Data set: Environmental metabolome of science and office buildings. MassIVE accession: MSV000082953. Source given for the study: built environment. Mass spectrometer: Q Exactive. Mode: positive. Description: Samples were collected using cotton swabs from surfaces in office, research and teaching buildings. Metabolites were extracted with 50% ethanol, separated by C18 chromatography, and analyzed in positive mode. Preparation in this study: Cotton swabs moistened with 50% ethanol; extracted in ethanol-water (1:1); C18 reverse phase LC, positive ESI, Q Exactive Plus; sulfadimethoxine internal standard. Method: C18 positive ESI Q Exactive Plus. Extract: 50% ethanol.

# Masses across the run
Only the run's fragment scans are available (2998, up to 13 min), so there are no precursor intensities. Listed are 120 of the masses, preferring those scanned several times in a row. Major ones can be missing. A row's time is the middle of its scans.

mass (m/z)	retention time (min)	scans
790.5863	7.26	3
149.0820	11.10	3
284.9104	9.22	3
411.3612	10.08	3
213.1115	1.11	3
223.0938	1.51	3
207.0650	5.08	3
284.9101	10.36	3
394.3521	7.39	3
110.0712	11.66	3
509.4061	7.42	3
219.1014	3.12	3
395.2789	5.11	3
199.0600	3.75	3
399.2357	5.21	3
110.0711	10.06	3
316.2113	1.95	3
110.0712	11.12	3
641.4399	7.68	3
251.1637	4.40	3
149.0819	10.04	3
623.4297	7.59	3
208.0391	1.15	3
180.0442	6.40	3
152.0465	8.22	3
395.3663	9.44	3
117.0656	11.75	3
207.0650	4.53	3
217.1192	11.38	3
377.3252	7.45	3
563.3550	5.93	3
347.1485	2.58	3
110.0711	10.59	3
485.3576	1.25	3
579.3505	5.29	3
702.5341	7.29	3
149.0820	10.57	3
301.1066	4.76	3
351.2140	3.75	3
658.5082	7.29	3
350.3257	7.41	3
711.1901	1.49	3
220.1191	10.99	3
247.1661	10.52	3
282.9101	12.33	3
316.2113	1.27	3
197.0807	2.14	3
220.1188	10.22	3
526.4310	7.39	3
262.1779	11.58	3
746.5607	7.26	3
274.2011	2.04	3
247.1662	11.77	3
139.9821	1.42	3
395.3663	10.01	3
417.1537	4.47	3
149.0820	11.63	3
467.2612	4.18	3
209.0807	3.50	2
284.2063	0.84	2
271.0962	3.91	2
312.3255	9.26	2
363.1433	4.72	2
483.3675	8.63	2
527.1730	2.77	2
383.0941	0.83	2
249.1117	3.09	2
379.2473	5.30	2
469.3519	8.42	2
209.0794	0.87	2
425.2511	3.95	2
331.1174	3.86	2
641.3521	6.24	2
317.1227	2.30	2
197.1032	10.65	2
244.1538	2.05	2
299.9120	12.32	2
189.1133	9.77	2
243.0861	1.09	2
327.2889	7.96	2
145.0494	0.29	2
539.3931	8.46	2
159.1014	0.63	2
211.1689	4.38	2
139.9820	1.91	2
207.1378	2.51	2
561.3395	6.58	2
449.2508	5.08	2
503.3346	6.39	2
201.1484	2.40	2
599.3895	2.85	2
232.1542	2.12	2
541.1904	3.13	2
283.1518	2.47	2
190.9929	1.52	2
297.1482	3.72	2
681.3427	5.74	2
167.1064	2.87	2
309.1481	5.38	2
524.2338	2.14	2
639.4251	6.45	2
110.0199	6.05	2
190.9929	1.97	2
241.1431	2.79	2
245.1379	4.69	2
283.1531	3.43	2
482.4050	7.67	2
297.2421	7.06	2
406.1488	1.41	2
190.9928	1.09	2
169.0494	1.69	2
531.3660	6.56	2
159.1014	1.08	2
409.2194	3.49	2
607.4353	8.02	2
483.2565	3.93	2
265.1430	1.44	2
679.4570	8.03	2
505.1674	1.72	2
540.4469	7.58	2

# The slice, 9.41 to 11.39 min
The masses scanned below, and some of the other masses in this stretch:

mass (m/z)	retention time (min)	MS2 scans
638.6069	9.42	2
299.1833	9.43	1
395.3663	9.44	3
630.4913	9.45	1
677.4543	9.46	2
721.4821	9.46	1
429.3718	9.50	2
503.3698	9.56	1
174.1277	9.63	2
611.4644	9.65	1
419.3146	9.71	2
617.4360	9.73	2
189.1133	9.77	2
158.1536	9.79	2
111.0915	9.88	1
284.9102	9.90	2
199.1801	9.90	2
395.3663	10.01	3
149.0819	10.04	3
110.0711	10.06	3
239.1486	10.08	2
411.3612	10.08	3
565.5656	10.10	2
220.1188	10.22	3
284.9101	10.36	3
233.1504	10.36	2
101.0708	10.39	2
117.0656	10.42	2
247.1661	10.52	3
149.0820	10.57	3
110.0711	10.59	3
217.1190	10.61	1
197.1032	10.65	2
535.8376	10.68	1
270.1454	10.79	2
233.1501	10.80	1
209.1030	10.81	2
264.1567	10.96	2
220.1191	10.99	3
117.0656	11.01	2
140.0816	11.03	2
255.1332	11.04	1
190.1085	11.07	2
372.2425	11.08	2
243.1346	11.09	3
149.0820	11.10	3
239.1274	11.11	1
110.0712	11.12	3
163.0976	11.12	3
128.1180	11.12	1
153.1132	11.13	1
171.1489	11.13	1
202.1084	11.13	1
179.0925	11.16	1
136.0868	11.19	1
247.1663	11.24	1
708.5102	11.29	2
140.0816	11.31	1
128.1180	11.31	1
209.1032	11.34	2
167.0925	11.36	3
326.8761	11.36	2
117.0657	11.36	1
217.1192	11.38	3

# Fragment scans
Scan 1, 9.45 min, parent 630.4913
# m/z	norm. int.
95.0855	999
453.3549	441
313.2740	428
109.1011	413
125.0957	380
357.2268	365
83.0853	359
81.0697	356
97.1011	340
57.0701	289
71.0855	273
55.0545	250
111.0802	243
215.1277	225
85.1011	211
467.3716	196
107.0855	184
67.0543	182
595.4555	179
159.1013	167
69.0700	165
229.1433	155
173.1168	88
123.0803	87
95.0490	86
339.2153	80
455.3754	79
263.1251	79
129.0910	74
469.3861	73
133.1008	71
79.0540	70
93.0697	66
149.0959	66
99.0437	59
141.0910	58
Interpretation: Tentative composition C35H68NO8+.
Annotated peaks: 55.0545 C4H7+ | 57.0701 C4H9+ | 67.0543 C5H7+ | 69.0700 C5H9+ | 71.0855 C5H11+ | 79.0540 C6H7+ | 81.0697 C6H9+ | 83.0853 C6H11+ | 85.1011 C6H13+ | 93.0697 C7H9+ | 95.0490 C6H7O+ | 95.0855 C7H11+ | 97.1011 C7H13+ | 99.0437 C5H7O2+ | 107.0855 C8H11+ | 109.1011 C8H13+ | 111.0802 C7H11O+ | 123.0803 C8H11O+ | 129.0910 C7H13O2+ | 133.1008 C10H13+ | 141.0910 C8H13O2+ | 149.0959 C10H13O+ | 159.1013 C8H15O3+ | 173.1168 C9H17O3+ | 215.1277 C11H19O4+ | 229.1433 C12H21O4+ | 313.2740 C19H37O3+ | 339.2153 C19H31O5+ | 357.2268 C19H33O6+ | 467.3716 C28H51O5+ | 595.4555 C35H63O7+

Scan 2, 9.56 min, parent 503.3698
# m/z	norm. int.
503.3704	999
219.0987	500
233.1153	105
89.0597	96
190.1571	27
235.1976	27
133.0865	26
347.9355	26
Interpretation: Low-mass fragments fit 89.0597 C4H9O2+. Commonly read as 89.0597 (polyethylene glycol unit), though other structures fit. Formula candidates: C29H52NaO5+, score 0.11. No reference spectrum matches.

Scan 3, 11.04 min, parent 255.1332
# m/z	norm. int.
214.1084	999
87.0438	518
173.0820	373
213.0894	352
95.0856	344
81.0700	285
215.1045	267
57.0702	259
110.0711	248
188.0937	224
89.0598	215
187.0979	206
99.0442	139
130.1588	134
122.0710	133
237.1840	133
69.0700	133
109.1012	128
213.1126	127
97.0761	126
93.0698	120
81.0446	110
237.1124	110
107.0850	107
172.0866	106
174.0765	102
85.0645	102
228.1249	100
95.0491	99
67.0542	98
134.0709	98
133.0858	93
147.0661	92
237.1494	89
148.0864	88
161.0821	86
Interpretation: Low-mass fragments fit 173.0820 C9H9N4+, 172.0866 C10H10N3+, 161.0821 C8H9N4+, 148.0864 C8H10N3+, 147.0661 C7H7N4+, 134.0709 C7H8N3+, 133.0858 C6H13O3+, 130.1588 C8H20N+, 122.0710 C6H8N3+, 110.0711 C5H8N3+, 109.1012 C8H13+, 107.0850 C8H11+, 99.0442 C5H7O2+, 97.0761 C5H9N2+, 95.0856 C7H11+, 95.0491 C6H7O+, 93.0698 C7H9+, 89.0598 C4H9O2+, 87.0438 C4H7O2+, 85.0645 C5H9O+, 81.0700 C6H9+, 81.0446 C4H5N2+, 69.0700 C5H9+, 67.0542 C5H7+, 57.0702 C4H9+. Commonly read as 110.0711 (histidine immonium), 89.0598 (polyethylene glycol unit), though other structures fit. No formula scored well. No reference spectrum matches.

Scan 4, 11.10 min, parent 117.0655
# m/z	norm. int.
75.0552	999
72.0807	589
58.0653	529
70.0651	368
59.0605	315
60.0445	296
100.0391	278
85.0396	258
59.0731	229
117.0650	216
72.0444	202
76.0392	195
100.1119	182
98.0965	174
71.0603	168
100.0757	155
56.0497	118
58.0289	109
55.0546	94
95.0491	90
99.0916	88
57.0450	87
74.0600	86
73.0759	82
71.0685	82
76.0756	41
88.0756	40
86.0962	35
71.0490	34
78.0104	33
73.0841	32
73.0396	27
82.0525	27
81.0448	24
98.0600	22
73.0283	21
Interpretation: C4H9N2O2+; most likely C4H8N2O2 as [M+H]+. No structure assigned. (p = 0.94).
Annotated peaks: 56.0497 C3H6N+ | 57.0450 C2H5N2+ | 58.0289 C2H4NO+ | 58.0653 C3H8N+ | 59.0605 C2H7N2+ | 60.0445 C2H6NO+ | 71.0603 C3H7N2+ | 72.0444 C3H6NO+ | 73.0759 C3H9N2+ | 74.0600 C3H8NO+ | 75.0552 C2H7N2O+ | 76.0392 C2H6NO2+ | 85.0396 C3H5N2O+ | 100.0391 C4H6NO2+ | 117.0650 C4H9N2O2+ precursor

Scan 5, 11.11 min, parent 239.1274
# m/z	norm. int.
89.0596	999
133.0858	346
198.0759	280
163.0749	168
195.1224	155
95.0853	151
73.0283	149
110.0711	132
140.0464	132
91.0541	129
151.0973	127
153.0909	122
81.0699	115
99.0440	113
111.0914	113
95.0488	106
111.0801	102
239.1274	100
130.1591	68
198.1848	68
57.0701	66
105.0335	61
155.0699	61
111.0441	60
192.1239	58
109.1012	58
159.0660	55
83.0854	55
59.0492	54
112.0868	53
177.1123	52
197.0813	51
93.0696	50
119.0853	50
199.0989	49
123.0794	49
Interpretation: Composition C13H19O4+; not identified further. (p = 0.95).
Annotated peaks: 57.0701 C4H9+ | 59.0492 C3H7O+ | 73.0283 C3H5O2+ | 81.0699 C6H9+ | 83.0854 C6H11+ | 89.0596 C4H9O2+ | 91.0541 C7H7+ | 93.0696 C7H9+ | 95.0488 C6H7O+ | 95.0853 C7H11+ | 99.0440 C5H7O2+ | 105.0335 C7H5O+ | 109.1012 C8H13+ | 111.0441 C6H7O2+ | 111.0801 C7H11O+ | 119.0853 C9H11+ | 123.0794 C8H11O+ | 133.0858 C6H13O3+ | 140.0464 C7H8O3+• | 151.0973 C6H15O4+ | 153.0909 C9H13O2+ | 155.0699 C8H11O3+ | 163.0749 C10H11O2+ | 197.0813 C10H13O4+ | 239.1274 C13H19O4+ precursor

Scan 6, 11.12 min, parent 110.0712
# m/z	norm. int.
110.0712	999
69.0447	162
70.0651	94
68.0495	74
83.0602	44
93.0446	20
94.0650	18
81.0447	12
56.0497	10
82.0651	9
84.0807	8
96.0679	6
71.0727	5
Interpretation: Composition C5H8N3+; not identified further. Possibly formed in the source. (p = 1.00).
Annotated peaks: 56.0497 C3H6N+ | 68.0495 C4H6N+ | 69.0447 C3H5N2+ | 70.0651 C4H8N+ | 81.0447 C4H5N2+ | 83.0602 C4H7N2+ | 93.0446 C5H5N2+ | 110.0712 C5H8N3+ precursor

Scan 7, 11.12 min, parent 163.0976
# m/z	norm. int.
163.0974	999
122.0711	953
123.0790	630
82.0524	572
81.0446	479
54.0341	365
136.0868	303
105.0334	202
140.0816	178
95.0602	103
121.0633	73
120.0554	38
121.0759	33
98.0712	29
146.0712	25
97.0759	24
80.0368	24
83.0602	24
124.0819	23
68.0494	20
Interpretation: Composition C8H11N4+; not identified further. (p = 1.00).
Annotated peaks: 54.0341 C3H4N+ | 81.0446 C4H5N2+ | 95.0602 C5H7N2+ | 122.0711 C6H8N3+ | 123.0790 C6H9N3+• | 136.0868 C7H10N3+ | 163.0974 C8H11N4+ precursor

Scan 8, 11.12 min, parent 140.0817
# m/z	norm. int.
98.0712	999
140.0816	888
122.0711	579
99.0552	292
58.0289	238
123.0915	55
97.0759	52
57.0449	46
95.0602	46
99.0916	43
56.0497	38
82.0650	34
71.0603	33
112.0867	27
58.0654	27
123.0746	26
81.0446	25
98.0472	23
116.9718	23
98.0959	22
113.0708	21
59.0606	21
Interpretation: Composition C6H10N3O+; not identified further. (p = 0.99).
Annotated peaks: 57.0449 C2H5N2+ | 58.0289 C2H4NO+ | 95.0602 C5H7N2+ | 97.0759 C5H9N2+ | 98.0712 C4H8N3+ | 99.0552 C4H7N2O+ | 122.0711 C6H8N3+ | 140.0816 C6H10N3O+ precursor

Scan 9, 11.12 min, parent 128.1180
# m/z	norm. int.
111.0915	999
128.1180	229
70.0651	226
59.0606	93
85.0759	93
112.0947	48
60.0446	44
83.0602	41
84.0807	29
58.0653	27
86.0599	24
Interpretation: Composition C6H14N3+; not identified further. (p = 1.00).
Chance of each structure for C6H13N3 [M+H]+: 2-(2-methyl-4,5-dihydroimidazol-1-yl)ethanamine, CC1=NCCN1CCN 0.10 | not listed 0.90
Annotated peaks: 59.0606 C2H7N2+ | 70.0651 C4H8N+ | 83.0602 C4H7N2+ | 85.0759 C4H9N2+ | 111.0915 C6H11N2+ | 128.1180 C6H14N3+ precursor

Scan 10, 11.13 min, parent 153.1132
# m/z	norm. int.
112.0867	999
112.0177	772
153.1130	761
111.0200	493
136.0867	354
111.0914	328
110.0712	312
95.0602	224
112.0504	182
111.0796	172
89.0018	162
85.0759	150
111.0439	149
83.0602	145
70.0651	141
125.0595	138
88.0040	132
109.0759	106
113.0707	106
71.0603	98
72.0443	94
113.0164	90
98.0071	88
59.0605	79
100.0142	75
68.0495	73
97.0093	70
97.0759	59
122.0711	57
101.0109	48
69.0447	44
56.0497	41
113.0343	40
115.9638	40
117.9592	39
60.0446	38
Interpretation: Composition C7H13N4+; not identified further. (p = 0.97).
Annotated peaks: 56.0497 C3H6N+ | 59.0605 C2H7N2+ | 68.0495 C4H6N+ | 69.0447 C3H5N2+ | 70.0651 C4H8N+ | 71.0603 C3H7N2+ | 83.0602 C4H7N2+ | 85.0759 C4H9N2+ | 95.0602 C5H7N2+ | 97.0759 C5H9N2+ | 109.0759 C6H9N2+ | 110.0712 C5H8N3+ | 111.0914 C6H11N2+ | 112.0867 C5H10N3+ | 122.0711 C6H8N3+ | 136.0867 C7H10N3+ | 153.1130 C7H13N4+ precursor

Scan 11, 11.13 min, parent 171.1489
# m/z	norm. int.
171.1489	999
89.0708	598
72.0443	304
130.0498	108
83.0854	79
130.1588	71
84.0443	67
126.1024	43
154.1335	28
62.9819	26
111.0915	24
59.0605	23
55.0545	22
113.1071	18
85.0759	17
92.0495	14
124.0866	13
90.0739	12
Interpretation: C9H19N2O+; most likely C9H18N2O as [M+H]+. No structure assigned. (p = 0.90).
Chance of each structure for C9H18N2O [M+H]+: 3-Cyclohexyl-1,1-dimethylurea, CN(C)C(=O)NC1CCCCC1 0.25 | not listed 0.75
Annotated peaks: 72.0443 C3H6NO+ | 83.0854 C6H11+ | 84.0443 C4H6NO+ | 89.0708 C3H9N2O+ | 111.0915 C6H11N2+ | 171.1489 C9H19N2O+ precursor

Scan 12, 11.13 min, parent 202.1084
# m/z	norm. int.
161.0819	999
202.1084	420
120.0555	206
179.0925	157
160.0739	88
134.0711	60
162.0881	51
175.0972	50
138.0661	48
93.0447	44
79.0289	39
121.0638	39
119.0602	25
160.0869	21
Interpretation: Composition C10H12N5+; not identified further. (p = 0.99).
Annotated peaks: 93.0447 C5H5N2+ | 120.0555 C6H6N3+ | 134.0711 C7H8N3+ | 161.0819 C8H9N4+ | 175.0972 C9H11N4+ | 202.1084 C10H12N5+ precursor

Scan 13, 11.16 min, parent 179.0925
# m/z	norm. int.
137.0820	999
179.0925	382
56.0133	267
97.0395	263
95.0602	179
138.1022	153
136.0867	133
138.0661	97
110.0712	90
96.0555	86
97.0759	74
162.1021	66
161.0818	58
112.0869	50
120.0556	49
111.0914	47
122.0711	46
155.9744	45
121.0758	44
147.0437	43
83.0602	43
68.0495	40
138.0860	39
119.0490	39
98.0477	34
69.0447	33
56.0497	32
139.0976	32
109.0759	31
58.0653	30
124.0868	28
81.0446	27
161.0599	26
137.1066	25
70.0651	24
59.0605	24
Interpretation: Composition C8H11N4O+; not identified further. (p = 0.97).
Annotated peaks: 56.0133 C2H2NO+ | 83.0602 C4H7N2+ | 95.0602 C5H7N2+ | 96.0555 C4H6N3+ | 97.0395 C4H5N2O+ | 97.0759 C5H9N2+ | 110.0712 C5H8N3+ | 111.0914 C6H11N2+ | 112.0869 C5H10N3+ | 120.0556 C6H6N3+ | 121.0758 C7H9N2+ | 122.0711 C6H8N3+ | 136.0867 C7H10N3+ | 137.0820 C6H9N4+ | 138.0661 C6H8N3O+ | 161.0818 C8H9N4+ | 179.0925 C8H11N4O+ precursor

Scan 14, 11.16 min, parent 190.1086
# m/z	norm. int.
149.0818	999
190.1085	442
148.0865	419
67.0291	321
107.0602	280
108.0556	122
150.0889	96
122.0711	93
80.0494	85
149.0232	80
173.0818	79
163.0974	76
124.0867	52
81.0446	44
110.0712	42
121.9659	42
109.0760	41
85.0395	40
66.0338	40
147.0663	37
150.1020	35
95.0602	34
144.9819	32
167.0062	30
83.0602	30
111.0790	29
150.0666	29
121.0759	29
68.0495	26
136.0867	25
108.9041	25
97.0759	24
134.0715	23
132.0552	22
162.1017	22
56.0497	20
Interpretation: Composition C9H12N5+; not identified further. (p = 0.99).
Annotated peaks: 67.0291 C3H3N2+ | 80.0494 C5H6N+ | 81.0446 C4H5N2+ | 107.0602 C6H7N2+ | 108.0556 C5H6N3+ | 109.0760 C6H9N2+ | 110.0712 C5H8N3+ | 122.0711 C6H8N3+ | 124.0867 C6H10N3+ | 148.0865 C8H10N3+ | 149.0818 C7H9N4+ | 163.0974 C8H11N4+ | 173.0818 C9H9N4+ | 190.1085 C9H12N5+ precursor

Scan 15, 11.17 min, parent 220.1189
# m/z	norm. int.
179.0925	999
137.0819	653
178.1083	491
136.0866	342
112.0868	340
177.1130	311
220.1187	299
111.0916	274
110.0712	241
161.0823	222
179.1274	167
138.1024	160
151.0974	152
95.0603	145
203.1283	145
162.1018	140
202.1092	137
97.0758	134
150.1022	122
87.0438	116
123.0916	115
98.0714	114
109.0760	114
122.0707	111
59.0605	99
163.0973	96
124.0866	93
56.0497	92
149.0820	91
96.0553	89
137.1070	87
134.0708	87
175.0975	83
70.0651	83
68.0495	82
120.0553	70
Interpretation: Tentative composition C10H14N5O+. (p = 0.69).
Annotated peaks: 56.0497 C3H6N+ | 59.0605 C2H7N2+ | 68.0495 C4H6N+ | 70.0651 C4H8N+ | 95.0603 C5H7N2+ | 96.0553 C4H6N3+ | 97.0758 C5H9N2+ | 98.0714 C4H8N3+ | 109.0760 C6H9N2+ | 110.0712 C5H8N3+ | 111.0916 C6H11N2+ | 112.0868 C5H10N3+ | 120.0553 C6H6N3+ | 122.0707 C6H8N3+ | 123.0916 C7H11N2+ | 124.0866 C6H10N3+ | 134.0708 C7H8N3+ | 136.0866 C7H10N3+ | 137.0819 C6H9N4+ | 137.1070 C8H13N2+ | 138.1024 C7H12N3+ | 149.0820 C7H9N4+ | 150.1022 C8H12N3+ | 151.0974 C7H11N4+ | 161.0823 C8H9N4+ | 162.1018 C9H12N3+ | 163.0973 C8H11N4+ | 175.0975 C9H11N4+ | 178.1083 C8H12N5+ | 179.0925 C8H11N4O+ | 202.1092 C10H12N5+ | 220.1187 C10H14N5O+ precursor

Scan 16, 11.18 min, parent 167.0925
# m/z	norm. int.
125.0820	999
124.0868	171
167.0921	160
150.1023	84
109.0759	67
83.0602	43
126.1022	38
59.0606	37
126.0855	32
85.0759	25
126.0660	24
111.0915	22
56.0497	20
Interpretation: C7H11N4O+; most likely C7H10N4O as [M+H]+. No structure assigned. (p = 0.95).
Chance of each structure for C7H10N4O [M+H]+: CC(=O)Nc1nc(C)nc(C)n1 (in silico) 0.06 | CC(=O)Nc1nnc(C)c(C)n1 (in silico) 0.05 | N-[6-(methylamino)pyrimidin-4-yl]acetamide, CNc1cc(NC(C)=O)ncn1 0.04 | not listed 0.85
Annotated peaks: 83.0602 C4H7N2+ | 109.0759 C6H9N2+ | 124.0868 C6H10N3+ | 125.0820 C5H9N4+ | 167.0921 C7H11N4O+ precursor

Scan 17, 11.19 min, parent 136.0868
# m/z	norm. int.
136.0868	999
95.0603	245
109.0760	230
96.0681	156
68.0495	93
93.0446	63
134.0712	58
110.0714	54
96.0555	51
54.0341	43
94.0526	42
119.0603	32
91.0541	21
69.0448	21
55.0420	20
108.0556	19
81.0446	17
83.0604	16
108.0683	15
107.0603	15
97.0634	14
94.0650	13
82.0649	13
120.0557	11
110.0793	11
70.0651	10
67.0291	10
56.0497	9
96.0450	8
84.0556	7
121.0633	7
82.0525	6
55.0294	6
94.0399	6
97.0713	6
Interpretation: Composition C7H10N3+; not identified further. (p = 1.00).
Annotated peaks: 54.0341 C3H4N+ | 68.0495 C4H6N+ | 69.0448 C3H5N2+ | 81.0446 C4H5N2+ | 82.0649 C5H8N+ | 83.0604 C4H7N2+ | 93.0446 C5H5N2+ | 94.0526 C5H6N2+• | 94.0650 C6H8N+ | 95.0603 C5H7N2+ | 96.0555 C4H6N3+ | 107.0603 C6H7N2+ | 108.0556 C5H6N3+ | 109.0760 C6H9N2+ | 110.0714 C5H8N3+ | 119.0603 C7H7N2+ | 120.0557 C6H6N3+ | 136.0868 C7H10N3+ precursor

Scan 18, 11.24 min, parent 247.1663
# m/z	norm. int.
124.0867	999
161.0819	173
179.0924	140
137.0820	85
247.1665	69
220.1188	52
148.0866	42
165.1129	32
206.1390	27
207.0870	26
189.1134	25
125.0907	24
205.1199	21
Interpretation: Composition C12H19N6+; not identified further. (p = 0.97).
Annotated peaks: 124.0867 C6H10N3+ | 137.0820 C6H9N4+ | 148.0866 C8H10N3+ | 161.0819 C8H9N4+ | 247.1665 C12H19N6+ precursor

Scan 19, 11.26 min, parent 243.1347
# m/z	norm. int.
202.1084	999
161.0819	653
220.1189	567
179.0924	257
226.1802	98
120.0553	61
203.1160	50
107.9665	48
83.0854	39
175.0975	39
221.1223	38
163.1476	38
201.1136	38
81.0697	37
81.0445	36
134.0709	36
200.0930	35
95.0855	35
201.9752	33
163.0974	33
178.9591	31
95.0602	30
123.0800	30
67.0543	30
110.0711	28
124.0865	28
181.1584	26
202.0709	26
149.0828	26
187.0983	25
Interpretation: Composition C12H15N6+; not identified further. This ion alone may not settle the call. (p = 0.96).
Annotated peaks: 120.0553 C6H6N3+ | 161.0819 C8H9N4+ | 202.1084 C10H12N5+

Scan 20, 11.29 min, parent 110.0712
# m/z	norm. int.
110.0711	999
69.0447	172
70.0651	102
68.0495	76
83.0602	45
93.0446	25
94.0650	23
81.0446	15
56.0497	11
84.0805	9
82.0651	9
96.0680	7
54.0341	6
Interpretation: Composition C5H8N3+; not identified further. Possibly formed in the source. (p = 1.00).
Annotated peaks: 56.0497 C3H6N+ | 68.0495 C4H6N+ | 69.0447 C3H5N2+ | 70.0651 C4H8N+ | 81.0446 C4H5N2+ | 83.0602 C4H7N2+ | 93.0446 C5H5N2+ | 110.0711 C5H8N3+ precursor

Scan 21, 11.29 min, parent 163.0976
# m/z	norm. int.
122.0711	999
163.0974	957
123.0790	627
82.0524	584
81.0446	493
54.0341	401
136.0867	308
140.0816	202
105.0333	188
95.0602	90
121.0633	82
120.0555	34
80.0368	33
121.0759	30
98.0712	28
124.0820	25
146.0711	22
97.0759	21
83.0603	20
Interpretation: Composition C8H11N4+; not identified further. (p = 1.00).
Annotated peaks: 54.0341 C3H4N+ | 81.0446 C4H5N2+ | 95.0602 C5H7N2+ | 122.0711 C6H8N3+ | 123.0790 C6H9N3+• | 136.0867 C7H10N3+ | 163.0974 C8H11N4+ precursor

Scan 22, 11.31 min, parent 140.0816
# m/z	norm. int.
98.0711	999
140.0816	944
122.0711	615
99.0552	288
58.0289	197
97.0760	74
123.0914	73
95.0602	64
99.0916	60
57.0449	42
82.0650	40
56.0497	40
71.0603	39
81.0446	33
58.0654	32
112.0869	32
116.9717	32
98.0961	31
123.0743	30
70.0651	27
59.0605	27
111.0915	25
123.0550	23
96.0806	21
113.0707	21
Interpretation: Composition C6H10N3O+; not identified further. (p = 0.99).
Annotated peaks: 57.0449 C2H5N2+ | 58.0289 C2H4NO+ | 82.0650 C5H8N+ | 95.0602 C5H7N2+ | 97.0760 C5H9N2+ | 98.0711 C4H8N3+ | 99.0552 C4H7N2O+ | 122.0711 C6H8N3+ | 140.0816 C6H10N3O+ precursor

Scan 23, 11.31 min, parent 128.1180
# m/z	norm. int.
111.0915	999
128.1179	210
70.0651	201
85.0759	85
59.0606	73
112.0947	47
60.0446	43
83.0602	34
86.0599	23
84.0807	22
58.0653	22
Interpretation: Composition C6H14N3+; not identified further. (p = 1.00).
Chance of each structure for C6H13N3 [M+H]+: 2-(2-methyl-4,5-dihydroimidazol-1-yl)ethanamine, CC1=NCCN1CCN 0.10 | not listed 0.90
Annotated peaks: 59.0606 C2H7N2+ | 70.0651 C4H8N+ | 85.0759 C4H9N2+ | 111.0915 C6H11N2+ | 128.1179 C6H14N3+ precursor

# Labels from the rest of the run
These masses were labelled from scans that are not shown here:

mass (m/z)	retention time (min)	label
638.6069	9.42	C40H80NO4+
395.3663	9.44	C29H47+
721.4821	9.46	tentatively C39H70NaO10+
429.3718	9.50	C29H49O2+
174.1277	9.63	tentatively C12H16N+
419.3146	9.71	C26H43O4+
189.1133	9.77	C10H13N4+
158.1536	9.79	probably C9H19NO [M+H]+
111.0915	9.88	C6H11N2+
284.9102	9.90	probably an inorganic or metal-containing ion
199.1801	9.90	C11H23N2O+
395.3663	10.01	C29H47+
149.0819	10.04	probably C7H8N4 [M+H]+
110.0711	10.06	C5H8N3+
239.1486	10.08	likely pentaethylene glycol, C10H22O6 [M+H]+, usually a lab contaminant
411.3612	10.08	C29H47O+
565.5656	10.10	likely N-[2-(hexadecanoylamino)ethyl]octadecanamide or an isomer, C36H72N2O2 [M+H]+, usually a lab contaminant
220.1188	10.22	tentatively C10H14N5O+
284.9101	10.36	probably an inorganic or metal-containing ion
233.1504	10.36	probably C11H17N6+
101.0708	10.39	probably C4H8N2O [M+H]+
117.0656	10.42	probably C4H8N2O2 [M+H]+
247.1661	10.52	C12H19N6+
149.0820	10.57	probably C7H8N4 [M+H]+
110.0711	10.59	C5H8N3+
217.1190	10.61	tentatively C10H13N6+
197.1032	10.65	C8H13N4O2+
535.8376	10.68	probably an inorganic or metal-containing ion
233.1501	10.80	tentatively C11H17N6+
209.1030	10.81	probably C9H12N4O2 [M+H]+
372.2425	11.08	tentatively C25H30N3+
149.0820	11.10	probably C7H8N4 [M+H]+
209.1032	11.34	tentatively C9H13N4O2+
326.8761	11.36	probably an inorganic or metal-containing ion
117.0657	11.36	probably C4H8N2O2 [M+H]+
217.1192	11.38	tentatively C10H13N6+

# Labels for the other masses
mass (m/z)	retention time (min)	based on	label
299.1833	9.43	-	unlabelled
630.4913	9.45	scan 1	tentatively C35H68NO8+
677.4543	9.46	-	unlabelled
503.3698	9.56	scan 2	unlabelled
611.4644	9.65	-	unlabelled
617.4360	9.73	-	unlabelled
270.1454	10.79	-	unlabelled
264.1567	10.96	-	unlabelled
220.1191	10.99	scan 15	tentatively C10H14N5O+
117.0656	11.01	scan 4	probably C4H8N2O2 [M+H]+
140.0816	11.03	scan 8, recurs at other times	C6H10N3O+ (perhaps background, or a peak's tail)
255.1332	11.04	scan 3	unlabelled
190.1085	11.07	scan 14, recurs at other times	C9H12N5+ (perhaps background, or a peak's tail)
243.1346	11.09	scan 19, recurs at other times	probably C12H15N6+ (perhaps background, or a peak's tail)
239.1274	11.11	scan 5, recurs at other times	C13H19O4+ (perhaps background, or a peak's tail)
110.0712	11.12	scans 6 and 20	C5H8N3+
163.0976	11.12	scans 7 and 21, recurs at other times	C8H11N4+ (perhaps background, or a peak's tail)
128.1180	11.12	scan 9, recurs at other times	C6H14N3+ (perhaps background, or a peak's tail)
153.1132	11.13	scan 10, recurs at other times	C7H13N4+ (perhaps background, or a peak's tail)
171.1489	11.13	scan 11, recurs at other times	probably C9H18N2O [M+H]+ (perhaps background, or a peak's tail)
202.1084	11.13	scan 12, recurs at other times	C10H12N5+ (perhaps background, or a peak's tail)
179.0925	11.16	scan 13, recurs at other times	C8H11N4O+ (perhaps background, or a peak's tail)
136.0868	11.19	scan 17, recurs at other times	C7H10N3+ (perhaps background, or a peak's tail)
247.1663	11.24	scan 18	C12H19N6+
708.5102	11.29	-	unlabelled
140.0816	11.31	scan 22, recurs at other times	C6H10N3O+ (perhaps background, or a peak's tail)
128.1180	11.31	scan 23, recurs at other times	C6H14N3+ (perhaps background, or a peak's tail)
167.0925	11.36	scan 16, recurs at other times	probably C7H10N4O [M+H]+ (perhaps background, or a peak's tail)